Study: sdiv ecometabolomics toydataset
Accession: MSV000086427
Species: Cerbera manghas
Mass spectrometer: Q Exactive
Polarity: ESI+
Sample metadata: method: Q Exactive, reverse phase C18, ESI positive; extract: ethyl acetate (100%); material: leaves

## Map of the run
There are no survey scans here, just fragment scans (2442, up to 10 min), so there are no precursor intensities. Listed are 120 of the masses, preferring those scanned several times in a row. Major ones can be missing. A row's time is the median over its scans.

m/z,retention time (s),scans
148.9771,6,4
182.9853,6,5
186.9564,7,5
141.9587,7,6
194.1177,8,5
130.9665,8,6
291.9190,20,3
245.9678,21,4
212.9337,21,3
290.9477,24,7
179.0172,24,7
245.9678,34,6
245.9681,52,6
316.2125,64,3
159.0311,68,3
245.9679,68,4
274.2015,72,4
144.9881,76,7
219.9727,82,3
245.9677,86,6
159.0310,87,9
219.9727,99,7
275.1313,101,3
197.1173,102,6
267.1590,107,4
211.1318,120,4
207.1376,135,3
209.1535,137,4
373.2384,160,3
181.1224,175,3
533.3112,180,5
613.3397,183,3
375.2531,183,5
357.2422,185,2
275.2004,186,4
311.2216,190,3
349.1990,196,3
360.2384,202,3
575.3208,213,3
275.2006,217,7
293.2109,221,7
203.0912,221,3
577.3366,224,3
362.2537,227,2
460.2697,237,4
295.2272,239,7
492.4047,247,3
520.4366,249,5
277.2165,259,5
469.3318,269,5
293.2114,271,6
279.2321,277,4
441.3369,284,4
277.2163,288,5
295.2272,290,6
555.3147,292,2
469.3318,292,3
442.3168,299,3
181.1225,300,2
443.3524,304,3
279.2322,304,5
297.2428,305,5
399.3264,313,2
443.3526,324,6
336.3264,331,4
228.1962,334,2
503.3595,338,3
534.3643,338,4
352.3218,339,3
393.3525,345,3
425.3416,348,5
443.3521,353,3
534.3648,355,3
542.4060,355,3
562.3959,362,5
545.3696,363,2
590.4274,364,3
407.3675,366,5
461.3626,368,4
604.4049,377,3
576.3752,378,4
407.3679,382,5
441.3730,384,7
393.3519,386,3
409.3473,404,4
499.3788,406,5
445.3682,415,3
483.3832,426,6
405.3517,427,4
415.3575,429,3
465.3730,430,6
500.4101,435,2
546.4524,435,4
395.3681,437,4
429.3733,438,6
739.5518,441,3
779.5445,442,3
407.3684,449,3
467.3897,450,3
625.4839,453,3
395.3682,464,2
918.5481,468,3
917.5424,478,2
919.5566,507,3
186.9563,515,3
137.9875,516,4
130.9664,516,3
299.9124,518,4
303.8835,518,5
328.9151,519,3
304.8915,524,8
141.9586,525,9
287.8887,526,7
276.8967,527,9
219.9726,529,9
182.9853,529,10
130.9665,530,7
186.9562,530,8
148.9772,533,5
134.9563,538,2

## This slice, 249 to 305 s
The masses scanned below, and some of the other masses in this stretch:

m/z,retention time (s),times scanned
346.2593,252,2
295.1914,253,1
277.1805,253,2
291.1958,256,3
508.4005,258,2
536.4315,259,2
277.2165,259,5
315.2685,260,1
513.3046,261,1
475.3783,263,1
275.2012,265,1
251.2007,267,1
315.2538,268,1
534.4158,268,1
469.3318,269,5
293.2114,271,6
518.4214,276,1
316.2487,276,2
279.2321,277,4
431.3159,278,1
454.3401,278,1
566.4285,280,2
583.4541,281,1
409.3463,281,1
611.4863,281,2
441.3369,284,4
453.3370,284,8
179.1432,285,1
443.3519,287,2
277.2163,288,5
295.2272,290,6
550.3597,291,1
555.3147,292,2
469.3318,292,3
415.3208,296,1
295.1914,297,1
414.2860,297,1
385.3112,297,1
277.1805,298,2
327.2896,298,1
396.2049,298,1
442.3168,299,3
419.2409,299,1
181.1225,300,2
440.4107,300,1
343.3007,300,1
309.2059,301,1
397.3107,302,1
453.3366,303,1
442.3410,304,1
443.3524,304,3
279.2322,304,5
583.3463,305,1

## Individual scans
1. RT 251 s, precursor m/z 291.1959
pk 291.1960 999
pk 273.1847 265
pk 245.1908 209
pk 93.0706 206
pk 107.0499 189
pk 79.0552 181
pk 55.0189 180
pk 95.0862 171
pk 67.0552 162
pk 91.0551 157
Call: Composition C18H27O3+; not identified further.
Annotated peaks: 55.0189 C3H3O+; 67.0552 C5H7+; 79.0552 C6H7+; 91.0551 C7H7+; 93.0706 C7H9+ (loss of C11H18O3); 95.0862 C7H11+ (loss of C11H16O3); 107.0499 C7H7O+ (loss of C11H20O2); 245.1908 C17H25O+ (loss of CH2O2); 273.1847 C18H25O2+ (loss of H2O); 291.1960 C18H27O3+ precursor

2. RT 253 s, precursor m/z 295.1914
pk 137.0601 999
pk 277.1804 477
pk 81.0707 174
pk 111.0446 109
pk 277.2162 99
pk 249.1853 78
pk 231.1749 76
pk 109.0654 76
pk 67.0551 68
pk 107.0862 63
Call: Likely formula C17H26O4 ([M+H]+, ion C17H27O4+).
Annotated peaks: 67.0551 C5H7+; 81.0707 C6H9+; 107.0862 C8H11+ (loss of C9H16O4); 109.0654 C7H9O+ (loss of C10H18O3); 111.0446 C6H7O2+ (loss of C11H20O2); 137.0601 C8H9O2+ (loss of C9H18O2); 231.1749 C16H23O+ (loss of CH2O2 + H2O); 249.1853 C16H25O2+ (loss of CH2O2); 277.1804 C17H25O3+ (loss of H2O)

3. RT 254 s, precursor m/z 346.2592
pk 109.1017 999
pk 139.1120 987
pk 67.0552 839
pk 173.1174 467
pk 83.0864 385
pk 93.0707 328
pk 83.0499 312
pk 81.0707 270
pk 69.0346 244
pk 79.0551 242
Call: Likely formula C18H32O5 ([M+NH4]+, ion C18H36NO5+).
Annotated peaks: 67.0552 C5H7+; 69.0346 C4H5O+; 79.0551 C6H7+; 81.0707 C6H9+; 83.0499 C5H7O+; 83.0864 C6H11+; 93.0707 C7H9+; 109.1017 C8H13+; 139.1120 C9H15O+; 173.1174 C9H17O3+ (loss of C9H19NO2)

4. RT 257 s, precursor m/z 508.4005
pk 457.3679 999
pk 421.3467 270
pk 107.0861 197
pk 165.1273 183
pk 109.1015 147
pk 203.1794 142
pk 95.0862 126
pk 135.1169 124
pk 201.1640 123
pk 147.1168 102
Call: Likely formula C30H50O5 ([M+NH4]+, ion C30H54NO5+).

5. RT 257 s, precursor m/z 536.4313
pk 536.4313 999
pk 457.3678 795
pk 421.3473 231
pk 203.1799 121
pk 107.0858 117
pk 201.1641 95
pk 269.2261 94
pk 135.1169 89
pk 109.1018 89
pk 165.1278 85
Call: Tentative composition C32H58NO5+.
Annotated peaks: 107.0858 C8H11+; 109.1018 C8H13+; 165.1278 C11H17O+; 201.1641 C15H21+; 203.1799 C15H23+; 269.2261 C20H29+; 421.3473 C30H45O+; 457.3678 C30H49O3+; 536.4313 C32H58NO5+ precursor

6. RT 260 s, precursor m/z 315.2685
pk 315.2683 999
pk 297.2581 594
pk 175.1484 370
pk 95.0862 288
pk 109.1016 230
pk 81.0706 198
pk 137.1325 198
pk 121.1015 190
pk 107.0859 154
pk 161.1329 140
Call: Composition C22H35O+; not identified further. Class: Steroids and steroid derivatives.
Ranked candidates: Ganaxolone, CC(=O)C1CCC2C3CCC4CC(C)(O)CCC4(C)C3CCC12C as [M+H-H2O]+ 0.22; CC(=O)C1CCC2C3CC=C4CC(C)CCC4(C)C3CCC12C as [M+H]+ 0.19; CC(=O)C1CCC2C1(C)CCC1C3(C)CCC(O)CC3CCC12C as [M+H-H2O]+ 0.07; CC=C1CCC2C3CCC4CC(C)(O)CCC4(C)C3CC(O)C12C as [M+H-H2O]+ 0.07; CC(CO)C1CCC2C3CC=C4CC(O)CCC4(C)C3CCC12C as [M+H-H2O]+ 0.07; none of these 0.38
Annotated peaks: 81.0706 C6H9+; 95.0862 C7H11+; 107.0859 C8H11+; 109.1016 C8H13+; 137.1325 C10H17+ (loss of C12H18O); 161.1329 C12H17+ (loss of C10H18O); 175.1484 C13H19+ (loss of C9H16O); 297.2581 C22H33+ (loss of H2O); 315.2683 C22H35O+ precursor

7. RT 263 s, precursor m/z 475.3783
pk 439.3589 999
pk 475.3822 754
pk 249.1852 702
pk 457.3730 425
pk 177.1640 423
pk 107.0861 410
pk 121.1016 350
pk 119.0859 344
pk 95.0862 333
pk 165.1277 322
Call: Composition C30H51O4+; not identified further.
Annotated peaks: 95.0862 C7H11+; 107.0861 C8H11+; 119.0859 C9H11+; 165.1277 C11H17O+; 177.1640 C13H21+; 249.1852 C16H25O2+; 439.3589 C30H47O2+ (loss of 2 H2O); 475.3822 C30H51O4+ precursor

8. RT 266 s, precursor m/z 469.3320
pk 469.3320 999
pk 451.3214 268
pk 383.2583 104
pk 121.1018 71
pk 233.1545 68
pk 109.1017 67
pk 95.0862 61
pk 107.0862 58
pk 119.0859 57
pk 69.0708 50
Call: Composition C30H45O4+; not identified further. Class: Prenol lipids.
Annotated peaks: 69.0708 C5H9+; 95.0862 C7H11+; 107.0862 C8H11+; 109.1017 C8H13+; 119.0859 C9H11+; 233.1545 C15H21O2+; 383.2583 C25H35O3+ (loss of C5H10O); 451.3214 C30H43O3+ (loss of H2O); 469.3320 C30H45O4+ precursor

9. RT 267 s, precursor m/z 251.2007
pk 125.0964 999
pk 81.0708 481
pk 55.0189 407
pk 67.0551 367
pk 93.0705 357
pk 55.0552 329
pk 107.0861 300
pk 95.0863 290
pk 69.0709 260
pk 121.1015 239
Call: Composition C16H27O2+; not identified further.
Annotated peaks: 55.0189 C3H3O+ (loss of C13H24O); 55.0552 C4H7+ (loss of C12H20O2); 67.0551 C5H7+ (loss of C11H20O2); 69.0709 C5H9+ (loss of C11H18O2); 81.0708 C6H9+ (loss of C10H18O2); 93.0705 C7H9+ (loss of C9H18O2); 95.0863 C7H11+ (loss of C9H16O2); 107.0861 C8H11+ (loss of C8H16O2); 125.0964 C8H13O+ (loss of C8H14O)

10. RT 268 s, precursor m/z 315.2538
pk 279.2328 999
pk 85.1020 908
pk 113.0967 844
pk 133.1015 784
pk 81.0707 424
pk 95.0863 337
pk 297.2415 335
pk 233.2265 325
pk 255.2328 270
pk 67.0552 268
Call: Likely formula C18H34O4 ([M+H]+, ion C18H35O4+). Class: Fatty Acyls.
Annotated peaks: 67.0552 C5H7+; 81.0707 C6H9+; 85.1020 C6H13+; 95.0863 C7H11+; 113.0967 C7H13O+; 233.2265 C17H29+; 255.2328 C16H31O2+ (loss of C2H4O2); 279.2328 C18H31O2+ (loss of 2 H2O); 297.2415 C18H33O3+ (loss of H2O)

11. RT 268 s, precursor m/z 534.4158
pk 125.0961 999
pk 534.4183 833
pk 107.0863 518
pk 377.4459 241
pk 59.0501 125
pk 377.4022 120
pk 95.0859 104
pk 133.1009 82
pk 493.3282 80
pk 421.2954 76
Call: Tentative composition C32H56NO5+.
Annotated peaks: 59.0501 C3H7O+; 95.0859 C7H11+; 107.0863 C8H11+; 125.0961 C8H13O+; 421.2954 C25H41O5+ (loss of C7H15N); 534.4183 C32H56NO5+ precursor

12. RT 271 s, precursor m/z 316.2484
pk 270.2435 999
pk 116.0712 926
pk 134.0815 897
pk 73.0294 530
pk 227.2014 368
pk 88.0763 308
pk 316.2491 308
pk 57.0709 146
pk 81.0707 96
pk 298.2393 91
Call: Composition C17H34NO4+; not identified further.
Annotated peaks: 57.0709 C4H9+; 73.0294 C3H5O2+; 81.0707 C6H9+; 88.0763 C4H10NO+; 116.0712 C5H10NO2+; 134.0815 C5H12NO3+ (loss of C12H22O); 227.2014 C14H27O2+ (loss of C3H7NO2); 270.2435 C16H32NO2+ (loss of CH2O2); 298.2393 C17H32NO3+ (loss of H2O); 316.2491 C17H34NO4+ precursor

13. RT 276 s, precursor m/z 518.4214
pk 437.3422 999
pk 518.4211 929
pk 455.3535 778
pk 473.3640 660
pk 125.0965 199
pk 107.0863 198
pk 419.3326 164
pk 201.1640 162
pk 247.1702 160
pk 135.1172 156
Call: Composition C32H56NO4+; not identified further.
Annotated peaks: 107.0863 C8H11+; 125.0965 C8H13O+; 201.1640 C15H21+; 247.1702 C16H23O2+; 419.3326 C30H43O+; 437.3422 C30H45O2+; 455.3535 C30H47O3+; 473.3640 C30H49O4+ (loss of C2H7N); 518.4211 C32H56NO4+ precursor

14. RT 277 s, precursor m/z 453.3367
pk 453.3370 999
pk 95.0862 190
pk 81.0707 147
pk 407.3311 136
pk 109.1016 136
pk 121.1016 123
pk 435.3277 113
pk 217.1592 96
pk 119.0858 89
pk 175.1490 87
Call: Composition C30H45O3+; not identified further. A better scan would help confirm this.
Annotated peaks: 81.0707 C6H9+; 95.0862 C7H11+; 109.1016 C8H13+; 119.0858 C9H11+; 175.1490 C13H19+; 217.1592 C15H21O+; 407.3311 C29H43O+ (loss of CH2O2); 435.3277 C30H43O2+ (loss of H2O); 453.3370 C30H45O3+ precursor

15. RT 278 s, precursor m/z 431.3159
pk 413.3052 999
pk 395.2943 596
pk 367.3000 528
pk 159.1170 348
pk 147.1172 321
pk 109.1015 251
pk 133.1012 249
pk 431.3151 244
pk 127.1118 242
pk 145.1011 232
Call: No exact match. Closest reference: Deoxycholic acid, CC(CCC(=O)O)C1CCC2C3CCC4CC(O)CCC4(C)C3CC(O)C12C ([M+H-H2O]+ 375.2894), shifted by +56.0262 (+C3H4O). (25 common, 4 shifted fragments) Ion formula C27H43O4+. The formula is firmer than the structure.
Annotated peaks: 109.1015 C8H13+; 145.1011 C11H13+; 159.1170 C12H15+; 367.3000 C26H39O+ (loss of CH2O2 + H2O); 395.2943 C27H39O2+ (loss of 2 H2O); 413.3052 C27H41O3+ (loss of H2O); 431.3151 C27H43O4+ precursor

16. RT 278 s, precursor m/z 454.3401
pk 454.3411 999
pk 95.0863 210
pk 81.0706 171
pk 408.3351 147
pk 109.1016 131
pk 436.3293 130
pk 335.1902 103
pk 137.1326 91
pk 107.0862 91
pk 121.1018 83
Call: Composition C30H45O3+; not identified further. What was isolated is the M+1 isotope of that ion.

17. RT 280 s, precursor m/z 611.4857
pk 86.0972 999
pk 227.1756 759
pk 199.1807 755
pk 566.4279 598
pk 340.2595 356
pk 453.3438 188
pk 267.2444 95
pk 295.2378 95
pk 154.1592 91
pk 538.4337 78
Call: Losses from the precursor: C2H7N to 566.4279. By mass alone: 154.1592 C10H20N+, 86.0972 C5H12N+.

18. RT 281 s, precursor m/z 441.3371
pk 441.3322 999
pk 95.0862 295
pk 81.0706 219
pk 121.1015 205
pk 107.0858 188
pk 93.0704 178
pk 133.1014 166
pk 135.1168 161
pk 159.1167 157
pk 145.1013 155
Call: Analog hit: enoxolone | CC1(C(=O)O)CCC2(C)CCC3(C)C(=CC(=O)C4C5(C)CCC(O)C(C)(C)C5CCC43C)C2C1 | [M+H-H2O]+ | delta -12.0000 | -C. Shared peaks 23, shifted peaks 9. Ion formula C29H45O3+. The scaffold is a hypothesis.
Annotated peaks: 81.0706 C6H9+; 93.0704 C7H9+; 95.0862 C7H11+; 107.0858 C8H11+; 145.1013 C11H13+; 159.1167 C12H15+

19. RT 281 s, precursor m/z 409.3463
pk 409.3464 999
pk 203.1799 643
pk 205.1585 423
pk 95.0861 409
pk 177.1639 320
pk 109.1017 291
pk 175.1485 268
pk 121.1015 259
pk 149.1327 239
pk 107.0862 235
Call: Composition C29H45O+; not identified further. Class: Prenol lipids.
Annotated peaks: 95.0861 C7H11+; 107.0862 C8H11+; 109.1017 C8H13+; 149.1327 C11H17+; 175.1485 C13H19+; 177.1639 C13H21+; 203.1799 C15H23+; 205.1585 C14H21O+; 409.3464 C29H45O+ precursor

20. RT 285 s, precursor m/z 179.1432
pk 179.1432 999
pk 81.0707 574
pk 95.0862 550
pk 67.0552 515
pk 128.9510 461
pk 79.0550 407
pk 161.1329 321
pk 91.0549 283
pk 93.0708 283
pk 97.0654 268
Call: Composition C12H19O+; not identified further.
Annotated peaks: 67.0552 C5H7+ (loss of C7H12O); 79.0550 C6H7+ (loss of C6H12O); 81.0707 C6H9+ (loss of C6H10O); 91.0549 C7H7+ (loss of C5H12O); 93.0708 C7H9+ (loss of C5H10O); 95.0862 C7H11+ (loss of C5H8O); 97.0654 C6H9O+ (loss of C6H10); 161.1329 C12H17+ (loss of H2O); 179.1432 C12H19O+ precursor

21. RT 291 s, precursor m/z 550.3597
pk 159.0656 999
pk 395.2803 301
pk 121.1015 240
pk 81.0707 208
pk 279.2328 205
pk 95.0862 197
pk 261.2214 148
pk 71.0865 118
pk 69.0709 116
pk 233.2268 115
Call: Formula candidates: C27H52NO10+, score 0.47. By mass alone: 95.0862 C7H11+, 81.0707 C6H9+, 71.0865 C5H11+, 69.0709 C5H9+.

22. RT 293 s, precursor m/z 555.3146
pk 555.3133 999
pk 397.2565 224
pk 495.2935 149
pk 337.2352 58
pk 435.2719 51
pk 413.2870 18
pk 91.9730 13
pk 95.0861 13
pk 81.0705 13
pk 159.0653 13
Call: Formula candidates: C27H48NaO10+, score 0.24. Losses from the precursor: C2H4O2 to 495.2935. By mass alone: 95.0861 C7H11+, 81.0705 C6H9+.

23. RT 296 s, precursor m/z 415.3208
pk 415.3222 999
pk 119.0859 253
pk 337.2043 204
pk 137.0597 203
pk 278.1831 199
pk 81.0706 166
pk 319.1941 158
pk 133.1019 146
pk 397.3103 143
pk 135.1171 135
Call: Likely formula C27H42O3 ([M+H]+, ion C27H43O3+).
Annotated peaks: 81.0706 C6H9+; 119.0859 C9H11+; 137.0597 C8H9O2+; 397.3103 C27H41O2+ (loss of H2O); 415.3222 C27H43O3+ precursor

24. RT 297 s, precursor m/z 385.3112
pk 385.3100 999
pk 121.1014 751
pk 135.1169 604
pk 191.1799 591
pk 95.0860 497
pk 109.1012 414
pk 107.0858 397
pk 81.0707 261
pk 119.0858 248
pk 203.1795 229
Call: Composition C26H41O2+; not identified further. Class: Steroids and steroid derivatives.
Annotated peaks: 81.0707 C6H9+; 95.0860 C7H11+; 107.0858 C8H11+; 109.1012 C8H13+; 119.0858 C9H11+; 191.1799 C14H23+ (loss of C12H18O2); 203.1795 C15H23+ (loss of C11H18O2); 385.3100 C26H41O2+ precursor

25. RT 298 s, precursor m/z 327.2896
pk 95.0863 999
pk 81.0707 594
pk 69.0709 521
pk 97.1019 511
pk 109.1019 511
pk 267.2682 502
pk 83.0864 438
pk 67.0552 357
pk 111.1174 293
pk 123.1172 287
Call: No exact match. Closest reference: MG 18:1 ([M+H-H2O]+ 339.2894), shifted by -12.0000 (-C). (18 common, 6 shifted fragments) Ion formula C20H39O3+. Treat the relationship as a lead only.
Annotated peaks: 67.0552 C5H7+; 69.0709 C5H9+; 81.0707 C6H9+; 83.0864 C6H11+; 95.0863 C7H11+; 97.1019 C7H13+; 109.1019 C8H13+; 111.1174 C8H15+; 123.1172 C9H15+

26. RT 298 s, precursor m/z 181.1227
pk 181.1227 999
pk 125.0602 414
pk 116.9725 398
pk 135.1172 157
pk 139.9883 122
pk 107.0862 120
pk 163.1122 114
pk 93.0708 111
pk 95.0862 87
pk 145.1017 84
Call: Likely formula C11H16O2 ([M+H]+, ion C11H17O2+).
Annotated peaks: 93.0708 C7H9+ (loss of C4H8O2); 95.0862 C7H11+ (loss of C4H6O2); 107.0862 C8H11+ (loss of C3H6O2); 125.0602 C7H9O2+ (loss of C4H8); 145.1017 C11H13+ (loss of 2 H2O); 163.1122 C11H15O+ (loss of H2O); 181.1227 C11H17O2+ precursor

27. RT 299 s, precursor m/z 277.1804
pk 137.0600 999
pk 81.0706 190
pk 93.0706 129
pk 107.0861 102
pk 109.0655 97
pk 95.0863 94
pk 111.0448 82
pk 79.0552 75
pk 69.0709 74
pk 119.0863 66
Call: Composition C17H25O3+; not identified further.
Annotated peaks: 69.0709 C5H9+; 79.0552 C6H7+ (loss of C11H18O3); 81.0706 C6H9+ (loss of C11H16O3); 93.0706 C7H9+ (loss of C10H16O3); 95.0863 C7H11+ (loss of C10H14O3); 107.0861 C8H11+ (loss of C9H14O3); 109.0655 C7H9O+ (loss of C10H16O2); 111.0448 C6H7O2+ (loss of C11H18O); 119.0863 C9H11+ (loss of C8H14O3); 137.0600 C8H9O2+ (loss of C9H16O)

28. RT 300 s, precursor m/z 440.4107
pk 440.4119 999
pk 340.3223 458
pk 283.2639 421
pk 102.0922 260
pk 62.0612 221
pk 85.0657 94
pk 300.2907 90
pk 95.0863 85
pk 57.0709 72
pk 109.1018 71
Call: Likely formula C27H53NO3 ([M+H]+, ion C27H54NO3+).
Ranked candidates for C27H53NO3 [M+H]+: CCCCCCCCCCCCCCCC(=O)OCCN1C(C)(C)CC(O)CC1(C)C (in silico) 0.20; none of these 0.80
Annotated peaks: 57.0709 C4H9+; 62.0612 C2H8NO+; 85.0657 C5H9O+; 95.0863 C7H11+; 102.0922 C5H12NO+; 109.1018 C8H13+; 283.2639 C18H35O2+ (loss of C9H19NO); 300.2907 C18H38NO2+ (loss of C9H16O); 340.3223 C21H42NO2+ (loss of C6H12O); 440.4119 C27H54NO3+ precursor

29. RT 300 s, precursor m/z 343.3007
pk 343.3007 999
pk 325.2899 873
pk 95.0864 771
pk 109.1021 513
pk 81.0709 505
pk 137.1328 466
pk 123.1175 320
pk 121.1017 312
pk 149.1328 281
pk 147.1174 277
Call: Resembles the [M+H-H2O]+ spectrum of 24(S)-hydroxycholesterol (CC(C)C(O)CCC(C)C1CCC2C3CC=C4CC(O)CCC4(C)C3CCC12C, m/z 385.3465); the precursor differs by -C3H6. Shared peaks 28, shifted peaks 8. Ion formula C24H39O+. The scaffold is a hypothesis.
Annotated peaks: 81.0709 C6H9+; 95.0864 C7H11+; 109.1021 C8H13+; 123.1175 C9H15+; 137.1328 C10H17+; 149.1328 C11H17+ (loss of C13H22O); 325.2899 C24H37+ (loss of H2O); 343.3007 C24H39O+ precursor

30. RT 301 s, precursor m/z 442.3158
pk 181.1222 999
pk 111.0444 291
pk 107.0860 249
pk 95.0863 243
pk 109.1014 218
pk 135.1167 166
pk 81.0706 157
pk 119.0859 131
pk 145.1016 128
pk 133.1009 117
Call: Likely formula C24H40O6 ([M+NH4]+, ion C24H44NO6+). Class: Prenol lipids.
Annotated peaks: 81.0706 C6H9+; 95.0863 C7H11+; 107.0860 C8H11+; 109.1014 C8H13+; 111.0444 C6H7O2+; 119.0859 C9H11+; 145.1016 C11H13+; 181.1222 C11H17O2+

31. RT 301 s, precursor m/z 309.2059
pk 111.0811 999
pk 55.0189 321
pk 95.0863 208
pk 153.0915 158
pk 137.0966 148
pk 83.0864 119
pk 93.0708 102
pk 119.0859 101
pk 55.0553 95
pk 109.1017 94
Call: Composition C18H29O4+; not identified further.
Annotated peaks: 55.0189 C3H3O+; 55.0553 C4H7+; 83.0864 C6H11+; 93.0708 C7H9+; 95.0863 C7H11+; 109.1017 C8H13+; 111.0811 C7H11O+ (loss of C11H18O3); 119.0859 C9H11+ (loss of C9H18O4); 137.0966 C9H13O+ (loss of C9H16O3); 153.0915 C9H13O2+ (loss of C9H16O2)

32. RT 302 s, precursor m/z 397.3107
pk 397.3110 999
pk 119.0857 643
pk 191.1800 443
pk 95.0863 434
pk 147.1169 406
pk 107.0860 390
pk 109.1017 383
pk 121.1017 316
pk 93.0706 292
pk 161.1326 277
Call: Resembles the [M+H-H2O]+ spectrum of Trametenolic acid (CC(C)=CCCC(C(=O)O)C1CCC2(C)C3=C(CCC12C)C1(C)CCC(O)C(C)(C)C1CC3, m/z 439.3571); the precursor differs by -C3H6. (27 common, 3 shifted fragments) Ion formula C27H41O2+. The formula is firmer than the structure.
Annotated peaks: 93.0706 C7H9+; 95.0863 C7H11+; 107.0860 C8H11+; 109.1017 C8H13+; 119.0857 C9H11+; 161.1326 C12H17+; 191.1800 C14H23+; 397.3110 C27H41O2+ precursor

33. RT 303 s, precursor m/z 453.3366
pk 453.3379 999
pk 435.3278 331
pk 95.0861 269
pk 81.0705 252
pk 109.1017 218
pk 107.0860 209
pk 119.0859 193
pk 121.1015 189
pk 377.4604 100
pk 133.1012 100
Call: Composition C30H45O3+; not identified further.
Annotated peaks: 81.0705 C6H9+; 95.0861 C7H11+; 107.0860 C8H11+; 109.1017 C8H13+; 119.0859 C9H11+; 435.3278 C30H43O2+ (loss of H2O); 453.3379 C30H45O3+ precursor

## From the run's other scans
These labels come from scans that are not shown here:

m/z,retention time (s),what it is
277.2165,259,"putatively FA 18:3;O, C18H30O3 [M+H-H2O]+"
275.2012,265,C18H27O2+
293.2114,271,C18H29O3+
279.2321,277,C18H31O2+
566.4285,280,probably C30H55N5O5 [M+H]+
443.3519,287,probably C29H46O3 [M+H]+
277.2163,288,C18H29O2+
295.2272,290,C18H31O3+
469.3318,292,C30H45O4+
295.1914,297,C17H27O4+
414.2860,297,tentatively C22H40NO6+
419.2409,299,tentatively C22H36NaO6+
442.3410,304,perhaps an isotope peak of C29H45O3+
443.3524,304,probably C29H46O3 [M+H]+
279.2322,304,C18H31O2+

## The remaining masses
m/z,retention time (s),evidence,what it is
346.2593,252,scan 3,probably C18H32O5 [M+NH4]+
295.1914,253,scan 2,probably C17H26O4 [M+H]+
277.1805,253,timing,probably [M+H-H2O]+ of the molecule that gives 295.1914 (C17H26O4)
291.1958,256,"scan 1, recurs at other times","C18H27O3+ (perhaps background, or a peak's tail)"
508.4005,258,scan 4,probably C30H50O5 [M+NH4]+
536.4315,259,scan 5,tentatively C32H58NO5+
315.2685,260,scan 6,C22H35O+
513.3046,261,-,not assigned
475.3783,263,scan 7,C30H51O4+
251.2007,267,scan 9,C16H27O2+
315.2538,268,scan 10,probably C18H34O4 [M+H]+
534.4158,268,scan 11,tentatively C32H56NO5+
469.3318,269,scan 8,C30H45O4+
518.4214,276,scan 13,C32H56NO4+
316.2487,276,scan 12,C17H34NO4+
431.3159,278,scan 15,C27H43O4+
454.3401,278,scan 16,perhaps an isotope peak of C30H45O3+
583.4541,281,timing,probably [M+NH4]+ of the molecule that gives 566.4285 (C30H55N5O5)
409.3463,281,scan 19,C29H45O+
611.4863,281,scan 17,not assigned
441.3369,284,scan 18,C29H45O3+
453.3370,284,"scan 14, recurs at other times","probably C30H45O3+ (perhaps background, or a peak's tail)"
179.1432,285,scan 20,C12H19O+
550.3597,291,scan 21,not assigned
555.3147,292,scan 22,not assigned
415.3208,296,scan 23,probably C27H42O3 [M+H]+
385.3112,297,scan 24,C26H41O2+
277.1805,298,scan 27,C17H25O3+
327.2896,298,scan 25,C20H39O3+
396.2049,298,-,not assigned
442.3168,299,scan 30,probably C24H40O6 [M+NH4]+
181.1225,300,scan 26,probably C11H16O2 [M+H]+
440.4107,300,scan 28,probably C27H53NO3 [M+H]+
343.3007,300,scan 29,C24H39O+
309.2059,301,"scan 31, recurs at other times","C18H29O4+ (perhaps background, or a peak's tail)"
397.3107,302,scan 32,C27H41O2+
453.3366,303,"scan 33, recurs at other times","C30H45O3+ (perhaps background, or a peak's tail)"
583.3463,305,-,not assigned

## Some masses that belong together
- At 253 s, 2 masses probably come from one molecule, C17H26O4: 295.1914 [M+H]+ and 277.1805 [M+H-H2O]+.
- At 280 s, 2 masses probably come from one molecule, C30H55N5O5: 566.4285 [M+H]+ and 583.4541 [M+NH4]+.